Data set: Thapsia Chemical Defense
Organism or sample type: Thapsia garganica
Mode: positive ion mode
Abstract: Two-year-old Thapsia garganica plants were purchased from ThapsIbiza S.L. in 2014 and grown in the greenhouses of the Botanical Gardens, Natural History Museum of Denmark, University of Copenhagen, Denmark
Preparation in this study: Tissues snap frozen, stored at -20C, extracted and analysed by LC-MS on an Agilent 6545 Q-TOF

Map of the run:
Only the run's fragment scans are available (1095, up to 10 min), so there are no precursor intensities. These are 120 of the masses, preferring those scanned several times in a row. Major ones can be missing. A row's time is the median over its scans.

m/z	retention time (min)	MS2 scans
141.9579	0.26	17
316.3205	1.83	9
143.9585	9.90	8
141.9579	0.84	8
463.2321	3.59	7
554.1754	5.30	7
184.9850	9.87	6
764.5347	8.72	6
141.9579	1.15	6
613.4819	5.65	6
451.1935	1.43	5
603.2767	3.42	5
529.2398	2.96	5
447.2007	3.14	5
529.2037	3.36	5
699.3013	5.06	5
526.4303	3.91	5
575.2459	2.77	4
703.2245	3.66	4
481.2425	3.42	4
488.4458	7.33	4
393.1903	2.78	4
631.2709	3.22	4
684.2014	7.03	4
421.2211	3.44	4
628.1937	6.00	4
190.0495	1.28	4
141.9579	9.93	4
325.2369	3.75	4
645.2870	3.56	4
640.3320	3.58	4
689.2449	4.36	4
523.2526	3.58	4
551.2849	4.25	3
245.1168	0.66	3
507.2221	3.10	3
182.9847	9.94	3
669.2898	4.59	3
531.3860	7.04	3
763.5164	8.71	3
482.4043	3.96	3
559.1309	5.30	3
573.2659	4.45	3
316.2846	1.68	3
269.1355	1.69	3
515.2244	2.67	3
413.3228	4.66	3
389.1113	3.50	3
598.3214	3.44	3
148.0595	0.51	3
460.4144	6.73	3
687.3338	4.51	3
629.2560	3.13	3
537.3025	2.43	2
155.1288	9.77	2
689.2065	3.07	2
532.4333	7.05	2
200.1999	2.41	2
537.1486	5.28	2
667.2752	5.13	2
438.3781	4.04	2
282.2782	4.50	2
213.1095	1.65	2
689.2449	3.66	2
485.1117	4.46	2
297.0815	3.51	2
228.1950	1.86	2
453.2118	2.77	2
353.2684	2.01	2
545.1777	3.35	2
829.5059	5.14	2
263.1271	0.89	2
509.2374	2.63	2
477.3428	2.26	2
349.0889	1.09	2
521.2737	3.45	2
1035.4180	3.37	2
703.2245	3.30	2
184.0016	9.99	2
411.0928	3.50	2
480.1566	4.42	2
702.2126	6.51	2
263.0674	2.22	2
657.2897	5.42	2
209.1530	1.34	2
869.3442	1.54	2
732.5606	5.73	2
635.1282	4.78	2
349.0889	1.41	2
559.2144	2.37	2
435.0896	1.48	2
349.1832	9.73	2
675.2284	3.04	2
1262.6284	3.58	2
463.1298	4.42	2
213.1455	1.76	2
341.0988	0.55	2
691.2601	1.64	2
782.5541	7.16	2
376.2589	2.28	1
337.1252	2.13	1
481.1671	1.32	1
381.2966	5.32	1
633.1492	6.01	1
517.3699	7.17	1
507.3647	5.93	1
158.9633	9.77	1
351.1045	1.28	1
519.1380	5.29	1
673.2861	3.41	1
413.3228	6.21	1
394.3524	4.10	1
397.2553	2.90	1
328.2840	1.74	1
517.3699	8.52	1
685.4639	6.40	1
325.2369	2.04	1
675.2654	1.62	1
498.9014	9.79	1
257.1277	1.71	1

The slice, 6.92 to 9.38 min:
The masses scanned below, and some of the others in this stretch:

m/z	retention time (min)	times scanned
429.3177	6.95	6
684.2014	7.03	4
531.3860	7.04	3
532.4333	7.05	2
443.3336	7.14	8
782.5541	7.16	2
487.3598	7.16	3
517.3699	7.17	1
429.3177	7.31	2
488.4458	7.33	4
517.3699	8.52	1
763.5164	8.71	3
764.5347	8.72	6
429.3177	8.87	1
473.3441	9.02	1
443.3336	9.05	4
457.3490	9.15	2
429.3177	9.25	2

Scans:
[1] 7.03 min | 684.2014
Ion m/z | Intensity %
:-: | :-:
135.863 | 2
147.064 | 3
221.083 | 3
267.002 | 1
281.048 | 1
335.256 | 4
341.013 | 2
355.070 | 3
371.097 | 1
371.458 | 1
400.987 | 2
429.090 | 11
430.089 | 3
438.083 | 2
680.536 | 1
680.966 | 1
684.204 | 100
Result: Likely siloxane background ion. This scan alone may not settle the call. Estimated probability 0.93.

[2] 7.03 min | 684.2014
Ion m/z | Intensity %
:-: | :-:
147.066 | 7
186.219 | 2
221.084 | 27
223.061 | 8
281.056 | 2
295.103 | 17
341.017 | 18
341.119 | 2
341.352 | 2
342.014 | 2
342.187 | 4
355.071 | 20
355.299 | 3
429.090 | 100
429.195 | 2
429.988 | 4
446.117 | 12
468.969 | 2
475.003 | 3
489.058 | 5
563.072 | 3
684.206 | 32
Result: Likely siloxane background ion. Estimated probability 0.95.

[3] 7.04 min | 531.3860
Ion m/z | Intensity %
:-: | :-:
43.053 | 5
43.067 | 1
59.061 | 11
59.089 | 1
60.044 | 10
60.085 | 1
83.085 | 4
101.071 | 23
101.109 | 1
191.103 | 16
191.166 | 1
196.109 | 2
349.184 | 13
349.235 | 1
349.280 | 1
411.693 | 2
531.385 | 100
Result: Best ion formula, uncertain: C27H56NaO8+. This ion alone may not settle the call.

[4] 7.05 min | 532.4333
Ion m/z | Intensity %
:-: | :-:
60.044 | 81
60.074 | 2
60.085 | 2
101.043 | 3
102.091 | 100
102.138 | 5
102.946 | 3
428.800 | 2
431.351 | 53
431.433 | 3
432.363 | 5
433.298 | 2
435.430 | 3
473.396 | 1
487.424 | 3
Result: Fragments with one fitting formula: 60.044 C2H6NO+. Ranked ion formulas (unconfirmed): C33H58NO4+, score 0.39. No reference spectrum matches.

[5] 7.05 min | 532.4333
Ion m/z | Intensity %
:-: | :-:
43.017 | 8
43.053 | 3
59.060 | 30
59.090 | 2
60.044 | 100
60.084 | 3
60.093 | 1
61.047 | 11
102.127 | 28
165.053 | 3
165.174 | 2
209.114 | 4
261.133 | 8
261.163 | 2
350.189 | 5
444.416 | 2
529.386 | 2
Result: Fragments with one fitting formula: 102.127 C6H16N+, 60.044 C2H6NO+, 59.060 C2H7N2+, 43.017 C2H3O+. Formula: undetermined. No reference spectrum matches.

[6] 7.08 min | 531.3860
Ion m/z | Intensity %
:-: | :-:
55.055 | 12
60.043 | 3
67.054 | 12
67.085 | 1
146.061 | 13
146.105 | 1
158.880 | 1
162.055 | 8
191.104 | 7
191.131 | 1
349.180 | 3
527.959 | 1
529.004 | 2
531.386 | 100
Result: Ion C27H56NaO8+, likely [M+Na]+ of C27H56O8; structure open. This ion alone may not settle the call. Estimated probability 0.75.
Fragment ions:
531.386 C27H56NaO8+ precursor
349.180 C14H30NaO8+
67.054 C5H7+
55.055 C4H7+

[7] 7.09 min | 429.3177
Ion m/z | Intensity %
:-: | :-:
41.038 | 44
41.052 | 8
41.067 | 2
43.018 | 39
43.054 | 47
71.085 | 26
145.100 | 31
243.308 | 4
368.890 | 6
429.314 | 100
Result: Best ion formula, uncertain: C22H46NaO6+. This scan alone may not settle the call. Estimated probability 0.72.
Fragment ions:
429.314 C22H46NaO6+ precursor
145.100 C11H13+
71.085 C5H11+
43.054 C3H7+
43.018 C2H3O+
41.038 C3H5+

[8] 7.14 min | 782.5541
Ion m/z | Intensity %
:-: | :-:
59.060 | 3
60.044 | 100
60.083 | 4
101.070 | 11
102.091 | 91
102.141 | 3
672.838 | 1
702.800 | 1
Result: Fragments with one fitting formula: 101.070 C4H9N2O+, 60.044 C2H6NO+. Formula: undetermined. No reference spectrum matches.

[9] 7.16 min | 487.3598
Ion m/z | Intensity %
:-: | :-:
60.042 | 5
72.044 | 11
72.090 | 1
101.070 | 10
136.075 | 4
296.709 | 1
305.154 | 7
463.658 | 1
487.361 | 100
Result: Best ion formula, uncertain: C25H52NaO7+. This scan alone may not settle the call.

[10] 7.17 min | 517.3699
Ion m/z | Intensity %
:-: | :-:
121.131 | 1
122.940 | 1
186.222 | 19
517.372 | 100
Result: Best ion formula, uncertain: C26H54NaO8+. This ion alone may not settle the call.

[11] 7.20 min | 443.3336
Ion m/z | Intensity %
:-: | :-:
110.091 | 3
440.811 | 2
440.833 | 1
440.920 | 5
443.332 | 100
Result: Best ion formula, uncertain: C23H48NaO6+. This scan alone may not settle the call.

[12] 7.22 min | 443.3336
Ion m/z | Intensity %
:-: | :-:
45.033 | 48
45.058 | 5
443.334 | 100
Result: Best ion formula, uncertain: C23H48NaO6+. This scan alone may not settle the call. Estimated probability 0.70.
Structure candidates for C23H48O6 [M+Na]+, most likely first:
2-[2-[2-[2-(2-tridecoxyethoxy)ethoxy]ethoxy]ethoxy]ethanol, CCCCCCCCCCCCCOCCOCCOCCOCCOCCO, p=0.24
other, p=0.76
Fragment ions:
443.334 C23H48NaO6+ precursor
45.033 C2H5O+

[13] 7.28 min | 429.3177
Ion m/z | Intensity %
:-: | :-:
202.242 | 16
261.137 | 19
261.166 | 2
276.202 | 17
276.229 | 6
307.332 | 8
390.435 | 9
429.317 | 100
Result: Best ion formula, uncertain: C22H46NaO6+. This scan alone may not settle the call.

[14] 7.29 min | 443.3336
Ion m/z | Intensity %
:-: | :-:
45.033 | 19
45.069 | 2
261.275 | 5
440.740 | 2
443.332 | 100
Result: Best ion formula, uncertain: C23H48NaO6+. This scan alone may not settle the call. Estimated probability 0.81.
Structure candidates for C23H48O6 [M+Na]+, most likely first:
2-[2-[2-[2-(2-tridecoxyethoxy)ethoxy]ethoxy]ethoxy]ethanol, CCCCCCCCCCCCCOCCOCCOCCOCCOCCO, p=0.17
CC(C)CCCCCCCCCCOCCOCCOCCOCCOCCO, p=0.03
other, p=0.80
Fragment ions:
443.332 C23H48NaO6+ precursor
45.069 C3H9+
45.033 C2H5O+

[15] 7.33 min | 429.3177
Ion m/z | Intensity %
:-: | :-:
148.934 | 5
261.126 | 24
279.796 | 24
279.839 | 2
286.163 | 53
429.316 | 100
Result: Best ion formula, uncertain: C22H46NaO6+. This scan alone may not settle the call. Some main peaks are unassigned, so the spectrum may be mixed.

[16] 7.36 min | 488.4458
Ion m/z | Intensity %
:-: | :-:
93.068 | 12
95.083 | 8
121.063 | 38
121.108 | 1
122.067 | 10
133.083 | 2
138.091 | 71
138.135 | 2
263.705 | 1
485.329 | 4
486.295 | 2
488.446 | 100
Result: Composition C32H58NO2+; not identified further. This scan alone may not settle the call. Estimated probability 0.93.
Structure candidates for C32H57NO2 [M+H]+, most likely first:
N-Tetracosanoyltyramine, CCCCCCCCCCCCCCCCCCCCCCCC(=O)NCCc1ccc(O)cc1, p=0.18
other, p=0.82
Fragment ions:
488.446 C32H58NO2+ precursor
138.091 C8H12NO+
121.063 C8H9O+

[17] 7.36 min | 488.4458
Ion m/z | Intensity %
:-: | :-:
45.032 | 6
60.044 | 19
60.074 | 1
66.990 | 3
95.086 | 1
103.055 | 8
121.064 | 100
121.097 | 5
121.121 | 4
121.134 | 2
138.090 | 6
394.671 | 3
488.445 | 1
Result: [M+H]+ of C32H57NO2; a weak lead is N-Tetracosanoyltyramine, CCCCCCCCCCCCCCCCCCCCCCCC(=O)NCCc1ccc(O)cc1 or something close to it. Estimated probability 0.67.
Structure candidates for C32H57NO2 [M+H]+, most likely first:
N-Tetracosanoyltyramine, CCCCCCCCCCCCCCCCCCCCCCCC(=O)NCCc1ccc(O)cc1, p=0.35
N-(4-hydroxyphenyl)hexacosanamide, CCCCCCCCCCCCCCCCCCCCCCCCCC(=O)Nc1ccc(O)cc1, p=0.04
other, p=0.61
Fragment ions:
488.445 C32H58NO2+ precursor
138.090 C8H12NO+
121.064 C8H9O+
103.055 C8H7+
60.044 C2H6NO+

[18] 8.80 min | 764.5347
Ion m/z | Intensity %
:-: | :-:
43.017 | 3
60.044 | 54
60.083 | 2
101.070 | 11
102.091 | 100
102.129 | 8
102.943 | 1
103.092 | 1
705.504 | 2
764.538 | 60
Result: Fragments with one fitting formula: 101.070 C4H9N2O+, 60.044 C2H6NO+. Formula: undetermined. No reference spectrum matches.

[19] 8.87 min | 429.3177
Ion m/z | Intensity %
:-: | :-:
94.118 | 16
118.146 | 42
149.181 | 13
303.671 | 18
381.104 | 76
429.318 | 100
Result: Best ion formula, uncertain: C22H46NaO6+. This scan alone may not settle the call. Some main peaks are unassigned, so the spectrum may be mixed.

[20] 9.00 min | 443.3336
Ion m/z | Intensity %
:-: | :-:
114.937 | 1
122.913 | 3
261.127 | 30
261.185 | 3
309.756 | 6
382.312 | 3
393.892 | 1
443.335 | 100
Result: Composition C23H48NaO6+; not identified further. This scan alone may not settle the call.

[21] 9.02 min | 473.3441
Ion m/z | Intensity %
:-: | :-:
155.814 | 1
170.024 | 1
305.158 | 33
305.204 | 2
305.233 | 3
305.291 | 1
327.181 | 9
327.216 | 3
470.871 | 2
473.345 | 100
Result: Best ion formula, uncertain: C24H50NaO7+. This scan alone may not settle the call. Estimated probability 0.84.
Structure candidates for C24H50O7 [M+Na]+, most likely first:
Hexaethylene glycol monododecyl ether, CCCCCCCCCCCCOCCOCCOCCOCCOCCOCCO, p=0.29
CC(C)CC(C)CC(CC(C)C)OCCOCCOCCOCCOCCOCCO, p=0.06
other, p=0.65
Fragment ions:
473.345 C24H50NaO7+ precursor
305.233 C16H33O5+
305.158 C12H26NaO7+

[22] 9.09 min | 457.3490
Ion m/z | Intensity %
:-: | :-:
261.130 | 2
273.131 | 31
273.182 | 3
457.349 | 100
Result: Best ion formula, uncertain: C24H50NaO6+. This scan alone may not settle the call. Estimated probability 0.69.
Structure candidates for C24H50O6 [M+Na]+, most likely first:
CCCCCCCCCCCCCCOCCOCCOCCOCCOCCO, p=0.24
other, p=0.76
Fragment ions:
457.349 C24H50NaO6+ precursor
273.131 C11H22NaO6+
261.130 C10H22NaO6+

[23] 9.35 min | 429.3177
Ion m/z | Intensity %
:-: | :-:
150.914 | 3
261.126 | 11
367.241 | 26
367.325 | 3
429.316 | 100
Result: Best ion formula, uncertain: C22H46NaO6+. This scan alone may not settle the call.

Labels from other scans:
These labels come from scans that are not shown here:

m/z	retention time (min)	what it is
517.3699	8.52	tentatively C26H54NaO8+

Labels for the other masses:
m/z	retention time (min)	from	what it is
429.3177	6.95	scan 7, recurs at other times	tentatively C22H46NaO6+ (perhaps background, or a peak's tail)
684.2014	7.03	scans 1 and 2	probably a siloxane background ion
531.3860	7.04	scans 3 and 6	probably C27H56O8 [M+Na]+
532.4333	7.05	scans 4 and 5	unknown
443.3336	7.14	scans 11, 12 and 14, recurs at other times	tentatively C23H48NaO6+ (perhaps background, or a peak's tail)
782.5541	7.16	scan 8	unknown
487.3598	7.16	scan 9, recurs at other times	tentatively C25H52NaO7+ (perhaps background, or a peak's tail)
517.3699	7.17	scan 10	tentatively C26H54NaO8+
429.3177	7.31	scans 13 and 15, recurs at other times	tentatively C22H46NaO6+ (perhaps background, or a peak's tail)
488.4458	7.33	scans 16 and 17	tentatively N-Tetracosanoyltyramine or an isomer, C32H57NO2 [M+H]+
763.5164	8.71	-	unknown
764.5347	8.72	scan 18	unknown
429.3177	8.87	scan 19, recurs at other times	tentatively C22H46NaO6+ (the spectrum may be mixed) (perhaps background, or a peak's tail)
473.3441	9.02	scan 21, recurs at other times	tentatively C24H50NaO7+ (perhaps background, or a peak's tail)
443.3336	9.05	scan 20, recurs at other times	probably C23H48NaO6+ (perhaps background, or a peak's tail)
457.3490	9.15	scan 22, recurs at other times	tentatively C24H50NaO6+ (perhaps background, or a peak's tail)
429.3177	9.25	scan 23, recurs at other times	tentatively C22H46NaO6+ (perhaps background, or a peak's tail)